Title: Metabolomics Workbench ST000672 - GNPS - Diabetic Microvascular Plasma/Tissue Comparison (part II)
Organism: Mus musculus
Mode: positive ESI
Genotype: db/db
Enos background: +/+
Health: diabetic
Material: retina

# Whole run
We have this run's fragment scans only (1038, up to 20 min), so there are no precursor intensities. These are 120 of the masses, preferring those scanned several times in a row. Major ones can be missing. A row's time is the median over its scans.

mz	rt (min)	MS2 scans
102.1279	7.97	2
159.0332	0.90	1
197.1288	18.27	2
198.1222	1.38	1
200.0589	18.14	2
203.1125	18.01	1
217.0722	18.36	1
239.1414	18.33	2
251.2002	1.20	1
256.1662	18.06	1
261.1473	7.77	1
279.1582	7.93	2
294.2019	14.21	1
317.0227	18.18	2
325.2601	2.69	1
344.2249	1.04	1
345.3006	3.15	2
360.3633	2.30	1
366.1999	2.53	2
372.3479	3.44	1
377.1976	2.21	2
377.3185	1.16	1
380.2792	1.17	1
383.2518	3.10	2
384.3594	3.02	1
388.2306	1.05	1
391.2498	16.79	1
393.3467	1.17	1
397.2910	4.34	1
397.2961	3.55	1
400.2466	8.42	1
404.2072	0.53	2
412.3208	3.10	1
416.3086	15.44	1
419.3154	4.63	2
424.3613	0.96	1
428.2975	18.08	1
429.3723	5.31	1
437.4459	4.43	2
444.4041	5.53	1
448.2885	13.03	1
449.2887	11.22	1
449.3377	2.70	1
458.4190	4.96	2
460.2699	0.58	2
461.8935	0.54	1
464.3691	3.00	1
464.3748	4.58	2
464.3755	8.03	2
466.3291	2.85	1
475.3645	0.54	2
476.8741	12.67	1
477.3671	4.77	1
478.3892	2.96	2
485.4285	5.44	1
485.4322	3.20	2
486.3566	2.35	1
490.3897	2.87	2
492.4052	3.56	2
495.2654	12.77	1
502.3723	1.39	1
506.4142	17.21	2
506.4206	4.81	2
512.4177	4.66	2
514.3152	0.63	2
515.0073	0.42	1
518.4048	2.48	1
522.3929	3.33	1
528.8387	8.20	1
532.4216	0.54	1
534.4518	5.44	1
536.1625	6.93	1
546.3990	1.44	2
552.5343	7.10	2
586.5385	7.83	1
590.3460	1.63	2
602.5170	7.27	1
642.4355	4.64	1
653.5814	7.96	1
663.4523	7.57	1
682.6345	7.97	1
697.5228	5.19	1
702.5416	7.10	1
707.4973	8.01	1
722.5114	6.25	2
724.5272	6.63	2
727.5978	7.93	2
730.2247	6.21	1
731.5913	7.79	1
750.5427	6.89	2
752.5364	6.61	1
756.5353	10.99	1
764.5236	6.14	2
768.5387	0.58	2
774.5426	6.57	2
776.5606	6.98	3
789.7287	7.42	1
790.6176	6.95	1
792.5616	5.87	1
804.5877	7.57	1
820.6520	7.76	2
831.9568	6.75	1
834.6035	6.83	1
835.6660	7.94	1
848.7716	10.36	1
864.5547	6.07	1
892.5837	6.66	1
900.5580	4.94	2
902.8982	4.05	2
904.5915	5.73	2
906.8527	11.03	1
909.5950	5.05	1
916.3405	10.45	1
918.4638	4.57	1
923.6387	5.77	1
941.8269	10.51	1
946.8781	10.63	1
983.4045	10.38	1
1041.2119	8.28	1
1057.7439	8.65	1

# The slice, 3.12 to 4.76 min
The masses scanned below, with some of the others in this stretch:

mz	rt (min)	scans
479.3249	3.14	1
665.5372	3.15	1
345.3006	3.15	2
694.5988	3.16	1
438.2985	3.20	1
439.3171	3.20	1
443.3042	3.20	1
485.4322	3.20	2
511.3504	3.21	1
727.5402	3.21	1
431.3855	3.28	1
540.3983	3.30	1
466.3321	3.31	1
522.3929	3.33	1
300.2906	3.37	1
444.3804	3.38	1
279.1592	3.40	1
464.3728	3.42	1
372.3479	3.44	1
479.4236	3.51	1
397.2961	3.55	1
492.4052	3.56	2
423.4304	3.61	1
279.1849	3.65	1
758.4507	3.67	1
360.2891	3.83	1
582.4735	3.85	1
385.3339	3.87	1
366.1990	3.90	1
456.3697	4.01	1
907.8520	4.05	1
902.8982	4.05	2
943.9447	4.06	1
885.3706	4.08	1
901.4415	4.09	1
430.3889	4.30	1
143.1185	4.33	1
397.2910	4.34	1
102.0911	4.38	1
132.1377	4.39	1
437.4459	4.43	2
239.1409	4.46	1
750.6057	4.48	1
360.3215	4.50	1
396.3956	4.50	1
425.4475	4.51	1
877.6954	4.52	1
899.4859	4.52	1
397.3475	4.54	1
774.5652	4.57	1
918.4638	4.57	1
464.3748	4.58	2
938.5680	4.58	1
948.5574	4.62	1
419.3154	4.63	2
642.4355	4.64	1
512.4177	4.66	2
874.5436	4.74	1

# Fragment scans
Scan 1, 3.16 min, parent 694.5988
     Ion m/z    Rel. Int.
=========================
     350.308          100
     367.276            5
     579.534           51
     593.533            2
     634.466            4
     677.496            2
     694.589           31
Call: Ranked ion formulas (unconfirmed): C42H80NO6+ 0.55. Assuming C42H80NO6+: fragments: 579.534 C37H71O4+, 350.308 C22H40NO2+. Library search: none.

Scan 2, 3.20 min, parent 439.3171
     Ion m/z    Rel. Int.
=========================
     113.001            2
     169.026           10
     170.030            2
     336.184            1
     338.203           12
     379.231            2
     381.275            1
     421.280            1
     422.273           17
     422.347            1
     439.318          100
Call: Best ion formula, uncertain: C22H48O6P+.

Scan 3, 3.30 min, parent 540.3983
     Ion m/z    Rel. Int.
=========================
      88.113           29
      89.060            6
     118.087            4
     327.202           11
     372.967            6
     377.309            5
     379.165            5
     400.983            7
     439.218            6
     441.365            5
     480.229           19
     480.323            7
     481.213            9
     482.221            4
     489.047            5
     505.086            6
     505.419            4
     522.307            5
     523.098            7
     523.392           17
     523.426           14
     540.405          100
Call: Low-mass fragments fit 118.087 C5H12NO2+, 89.060 C4H9O2+, 88.113 C5H14N+. Often a marker: 89.060 (polyethylene glycol unit); isomers are possible. No confident formula. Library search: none.

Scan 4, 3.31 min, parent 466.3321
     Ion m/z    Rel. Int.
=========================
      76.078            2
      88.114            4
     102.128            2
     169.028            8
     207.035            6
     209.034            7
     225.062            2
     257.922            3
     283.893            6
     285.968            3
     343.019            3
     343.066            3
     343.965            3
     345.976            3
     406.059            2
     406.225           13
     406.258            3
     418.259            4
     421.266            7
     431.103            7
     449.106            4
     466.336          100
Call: Low-mass fragments fit 102.128 C6H16N+, 88.114 C5H14N+. No confident formula. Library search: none.

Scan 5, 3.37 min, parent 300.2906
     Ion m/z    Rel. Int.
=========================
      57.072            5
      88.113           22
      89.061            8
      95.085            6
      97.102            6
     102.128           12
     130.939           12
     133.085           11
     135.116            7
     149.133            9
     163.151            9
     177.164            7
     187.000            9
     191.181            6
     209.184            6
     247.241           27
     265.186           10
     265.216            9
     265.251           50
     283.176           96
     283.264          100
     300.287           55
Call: The ion is C18H38NO2+.
Annotated peaks: 95.085 C7H11+; 97.102 C7H13+; 135.116 C10H15+; 149.133 C11H17+; 247.241 C18H31+; 265.251 C18H33O+; 283.264 C18H35O2+; 300.287 precursor

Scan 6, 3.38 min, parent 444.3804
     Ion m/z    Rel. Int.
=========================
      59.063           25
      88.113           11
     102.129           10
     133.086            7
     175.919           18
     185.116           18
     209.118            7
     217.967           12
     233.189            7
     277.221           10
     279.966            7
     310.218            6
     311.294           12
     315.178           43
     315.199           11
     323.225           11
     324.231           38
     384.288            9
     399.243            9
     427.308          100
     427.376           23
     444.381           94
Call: Low-mass fragments fit 102.129 C6H16N+, 88.113 C5H14N+. No confident formula. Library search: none.

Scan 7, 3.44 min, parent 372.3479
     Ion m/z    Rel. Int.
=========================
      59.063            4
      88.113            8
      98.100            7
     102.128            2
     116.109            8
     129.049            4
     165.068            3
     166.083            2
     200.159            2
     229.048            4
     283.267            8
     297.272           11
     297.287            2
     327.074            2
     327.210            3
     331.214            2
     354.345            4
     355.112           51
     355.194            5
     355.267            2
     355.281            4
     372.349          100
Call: Best ion formula, uncertain: C22H46NO3+. This scan alone may not settle the call.

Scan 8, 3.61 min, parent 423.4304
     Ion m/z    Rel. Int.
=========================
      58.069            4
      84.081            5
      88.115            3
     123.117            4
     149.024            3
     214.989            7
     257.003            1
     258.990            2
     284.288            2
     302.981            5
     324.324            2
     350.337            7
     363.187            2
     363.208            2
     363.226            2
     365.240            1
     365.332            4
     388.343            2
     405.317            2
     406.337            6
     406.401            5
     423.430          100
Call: Best ion formula, uncertain: C27H55N2O+.

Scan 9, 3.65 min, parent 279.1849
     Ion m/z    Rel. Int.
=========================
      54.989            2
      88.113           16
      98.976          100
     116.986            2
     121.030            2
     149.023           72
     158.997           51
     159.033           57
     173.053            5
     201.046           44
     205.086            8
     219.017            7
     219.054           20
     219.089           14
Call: Likely calcium adduct ion: CaC12H31O4+.

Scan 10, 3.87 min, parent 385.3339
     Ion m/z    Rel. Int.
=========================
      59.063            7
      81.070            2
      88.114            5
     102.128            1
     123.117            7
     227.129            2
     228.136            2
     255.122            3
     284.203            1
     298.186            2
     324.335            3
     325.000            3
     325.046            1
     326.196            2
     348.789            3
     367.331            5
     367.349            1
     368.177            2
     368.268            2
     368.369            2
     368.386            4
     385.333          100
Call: Low-mass fragments fit 102.128 C6H16N+, 88.114 C5H14N+, 81.070 C6H9+. No confident formula. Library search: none.

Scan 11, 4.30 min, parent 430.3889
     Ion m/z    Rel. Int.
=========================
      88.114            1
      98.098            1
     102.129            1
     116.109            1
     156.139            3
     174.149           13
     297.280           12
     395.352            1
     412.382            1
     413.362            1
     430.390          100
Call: C25H52NO4+; most likely C25H51NO4 as [M+H]+. No structure assigned. Likely class: Fatty Acyls.
Annotated peaks: 88.114 C5H14N+; 98.098 C6H12N+; 102.129 C6H16N+; 116.109 C6H14NO+; 156.139 C9H18NO+; 174.149 C9H20NO2+; 297.280 C19H37O2+; 395.352 C25H47O3+; 412.382 C25H50NO3+; 413.362 C25H49O4+; 430.390 precursor
Chance of each structure for C25H51NO4 [M+H]+: CCCCCCCCCCCCCCCC(=O)OC(C)CN(CC(C)O)CC(C)O (in silico): 17%; none of these: 83%

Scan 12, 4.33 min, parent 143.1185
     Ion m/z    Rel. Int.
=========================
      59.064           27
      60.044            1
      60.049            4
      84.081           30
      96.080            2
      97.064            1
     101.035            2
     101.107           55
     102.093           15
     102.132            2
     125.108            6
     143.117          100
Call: C7H15N2O+; most likely C7H14N2O as [M+H]+. No structure assigned.
Annotated peaks: 84.081 C5H10N+; 101.107 C5H13N2+; 102.093 C5H12NO+; 125.108 C7H13N2+; 143.117 precursor

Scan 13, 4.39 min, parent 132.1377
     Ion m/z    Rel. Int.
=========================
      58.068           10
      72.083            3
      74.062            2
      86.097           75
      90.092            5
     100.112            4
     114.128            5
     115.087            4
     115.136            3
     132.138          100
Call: C7H18NO+; most likely C7H17NO as [M+H]+. No structure assigned. Likely class: Organonitrogen compounds.
Annotated peaks: 86.097 C5H12N+; 90.092 C4H12NO+; 100.112 C6H14N+; 114.128 C7H16N+; 132.138 precursor

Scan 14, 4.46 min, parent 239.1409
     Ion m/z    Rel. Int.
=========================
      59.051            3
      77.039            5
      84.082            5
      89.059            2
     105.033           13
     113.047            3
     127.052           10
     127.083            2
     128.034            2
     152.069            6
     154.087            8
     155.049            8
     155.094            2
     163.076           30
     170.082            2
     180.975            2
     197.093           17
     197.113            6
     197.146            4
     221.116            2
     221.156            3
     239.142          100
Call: Mass differences fit C3H6 to 197.093. Low-mass fragments fit 89.059 C4H9O2+, 84.082 C5H10N+, 77.039 C6H5+. Often a marker: 84.082 (lysine or pipecolate immonium); isomers are possible. No confident formula. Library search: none.

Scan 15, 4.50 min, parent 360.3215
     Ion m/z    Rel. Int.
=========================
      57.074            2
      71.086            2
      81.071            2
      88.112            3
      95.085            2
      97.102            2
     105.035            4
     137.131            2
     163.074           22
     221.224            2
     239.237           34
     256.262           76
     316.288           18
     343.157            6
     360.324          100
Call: Best ion formula, uncertain: C22H43NNaO+. This ion alone may not settle the call.
Annotated peaks: 239.237 C16H31O+; 256.262 C16H34NO+; 360.324 precursor

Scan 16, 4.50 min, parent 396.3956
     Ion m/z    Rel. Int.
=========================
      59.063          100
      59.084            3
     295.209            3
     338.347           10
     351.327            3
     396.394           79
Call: Best ion formula, uncertain: C24H50N3O+. This ion alone may not settle the call. Much of the strong signal is not assigned to this ion.

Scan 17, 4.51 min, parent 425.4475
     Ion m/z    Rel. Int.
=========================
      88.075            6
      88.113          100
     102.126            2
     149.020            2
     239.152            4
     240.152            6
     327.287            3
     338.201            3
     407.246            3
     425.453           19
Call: Low-mass fragments fit 88.113 C5H14N+, 88.075 C4H10NO+. Ranked ion formulas (unconfirmed): C27H57N2O+ 0.31. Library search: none.

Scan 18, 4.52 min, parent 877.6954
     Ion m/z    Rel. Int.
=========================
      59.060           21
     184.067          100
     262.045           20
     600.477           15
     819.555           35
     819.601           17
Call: Best ion formula, uncertain: C48H98N2O9P+. This scan alone may not settle the call.

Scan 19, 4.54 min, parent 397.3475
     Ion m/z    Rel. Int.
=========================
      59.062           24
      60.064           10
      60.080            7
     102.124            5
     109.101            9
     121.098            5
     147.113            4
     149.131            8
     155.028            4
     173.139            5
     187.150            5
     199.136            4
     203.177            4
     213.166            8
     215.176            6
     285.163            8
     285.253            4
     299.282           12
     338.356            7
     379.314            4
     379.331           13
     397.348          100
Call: Best ion formula, uncertain: C28H45O+.

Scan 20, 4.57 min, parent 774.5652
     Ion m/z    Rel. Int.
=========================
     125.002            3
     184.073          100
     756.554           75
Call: Likely the lipid PC 34:2;O (C42H80NO9P, [M+H]+).
Annotated peaks: 184.073 C5H15NO4P+; 756.554 C42H79NO8P+

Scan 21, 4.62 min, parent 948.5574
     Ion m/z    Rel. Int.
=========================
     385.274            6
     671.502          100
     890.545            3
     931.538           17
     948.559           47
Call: PI 42:10, C51H79O13P, [M+NH4]+; phosphatidylinositol by its class-specific fragments.
Annotated peaks: 931.538 C51H80O13P+; 948.559 precursor

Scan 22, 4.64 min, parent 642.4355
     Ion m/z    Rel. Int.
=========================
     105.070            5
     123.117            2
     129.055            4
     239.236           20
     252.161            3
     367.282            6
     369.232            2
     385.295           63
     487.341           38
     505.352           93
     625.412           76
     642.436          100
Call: Mass differences fit NH3 to 625.412. Ranked ion formulas (unconfirmed): C38H60NO7+ 0.58. Assuming C38H60NO7+: fragments: 625.412 C38H57O7+, 505.352 C30H49O6+, 487.341 C30H47O5+, 385.295 C22H41O5+, 367.282 C22H39O4+, 239.236 C16H31O+, 105.070 C8H9+. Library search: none.

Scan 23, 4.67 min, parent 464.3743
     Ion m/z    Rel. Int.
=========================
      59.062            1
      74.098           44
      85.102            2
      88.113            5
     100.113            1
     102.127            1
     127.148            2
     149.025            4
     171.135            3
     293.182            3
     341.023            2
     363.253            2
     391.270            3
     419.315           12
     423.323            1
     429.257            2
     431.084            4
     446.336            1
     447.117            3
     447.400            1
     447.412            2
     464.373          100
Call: Best ion formula, uncertain: C28H50NO4+. This scan alone may not settle the call.

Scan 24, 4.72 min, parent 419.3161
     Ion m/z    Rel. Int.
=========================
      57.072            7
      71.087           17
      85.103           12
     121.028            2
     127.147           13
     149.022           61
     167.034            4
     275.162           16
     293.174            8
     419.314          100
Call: The ion is C26H43O4+. Likely class: Benzene and substituted derivatives.
Annotated peaks: 85.103 C6H13+; 127.147 C9H19+; 149.022 C8H5O3+; 167.034 C8H7O4+; 275.162 C17H23O3+; 293.174 C17H25O4+; 419.314 precursor

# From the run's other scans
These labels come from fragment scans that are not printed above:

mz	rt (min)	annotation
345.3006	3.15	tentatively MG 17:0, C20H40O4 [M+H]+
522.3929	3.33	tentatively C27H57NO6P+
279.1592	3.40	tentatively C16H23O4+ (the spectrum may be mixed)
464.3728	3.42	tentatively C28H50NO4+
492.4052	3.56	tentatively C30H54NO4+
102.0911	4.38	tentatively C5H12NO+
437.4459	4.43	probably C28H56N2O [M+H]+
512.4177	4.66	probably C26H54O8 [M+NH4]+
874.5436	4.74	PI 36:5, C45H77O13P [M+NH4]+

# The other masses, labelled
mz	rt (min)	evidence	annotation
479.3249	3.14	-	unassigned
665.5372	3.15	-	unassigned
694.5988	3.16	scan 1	unassigned
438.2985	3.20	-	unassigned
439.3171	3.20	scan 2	tentatively C22H48O6P+
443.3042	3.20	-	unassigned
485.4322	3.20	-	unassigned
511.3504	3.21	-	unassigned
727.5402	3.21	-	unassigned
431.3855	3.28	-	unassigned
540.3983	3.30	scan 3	unassigned
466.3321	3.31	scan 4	unassigned
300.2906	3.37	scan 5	C18H38NO2+
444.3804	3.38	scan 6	unassigned
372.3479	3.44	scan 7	tentatively C22H46NO3+
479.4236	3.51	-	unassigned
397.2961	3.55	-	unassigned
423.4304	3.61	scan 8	tentatively C27H55N2O+
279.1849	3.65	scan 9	probably a calcium adduct ion
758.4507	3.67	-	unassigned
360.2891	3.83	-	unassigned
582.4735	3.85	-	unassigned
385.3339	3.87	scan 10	unassigned
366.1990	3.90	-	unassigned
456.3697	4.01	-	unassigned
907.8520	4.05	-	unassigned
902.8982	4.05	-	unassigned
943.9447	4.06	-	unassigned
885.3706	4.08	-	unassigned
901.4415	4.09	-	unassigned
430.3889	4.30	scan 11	probably C25H51NO4 [M+H]+
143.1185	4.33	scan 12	probably C7H14N2O [M+H]+
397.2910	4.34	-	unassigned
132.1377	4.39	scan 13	probably C7H17NO [M+H]+
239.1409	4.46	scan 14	unassigned
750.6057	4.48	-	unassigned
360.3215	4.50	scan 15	tentatively C22H43NNaO+
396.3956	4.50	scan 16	tentatively C24H50N3O+ (the spectrum may be mixed)
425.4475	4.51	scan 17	unassigned
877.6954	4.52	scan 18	tentatively C48H98N2O9P+
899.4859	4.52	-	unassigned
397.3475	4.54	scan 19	tentatively C28H45O+
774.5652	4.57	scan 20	likely PC 34:2;O, C42H80NO9P [M+H]+
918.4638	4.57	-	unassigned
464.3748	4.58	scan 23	tentatively C28H50NO4+
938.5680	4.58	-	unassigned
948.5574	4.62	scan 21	PI 42:10, C51H79O13P [M+NH4]+
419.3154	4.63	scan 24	C26H43O4+
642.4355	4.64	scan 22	unassigned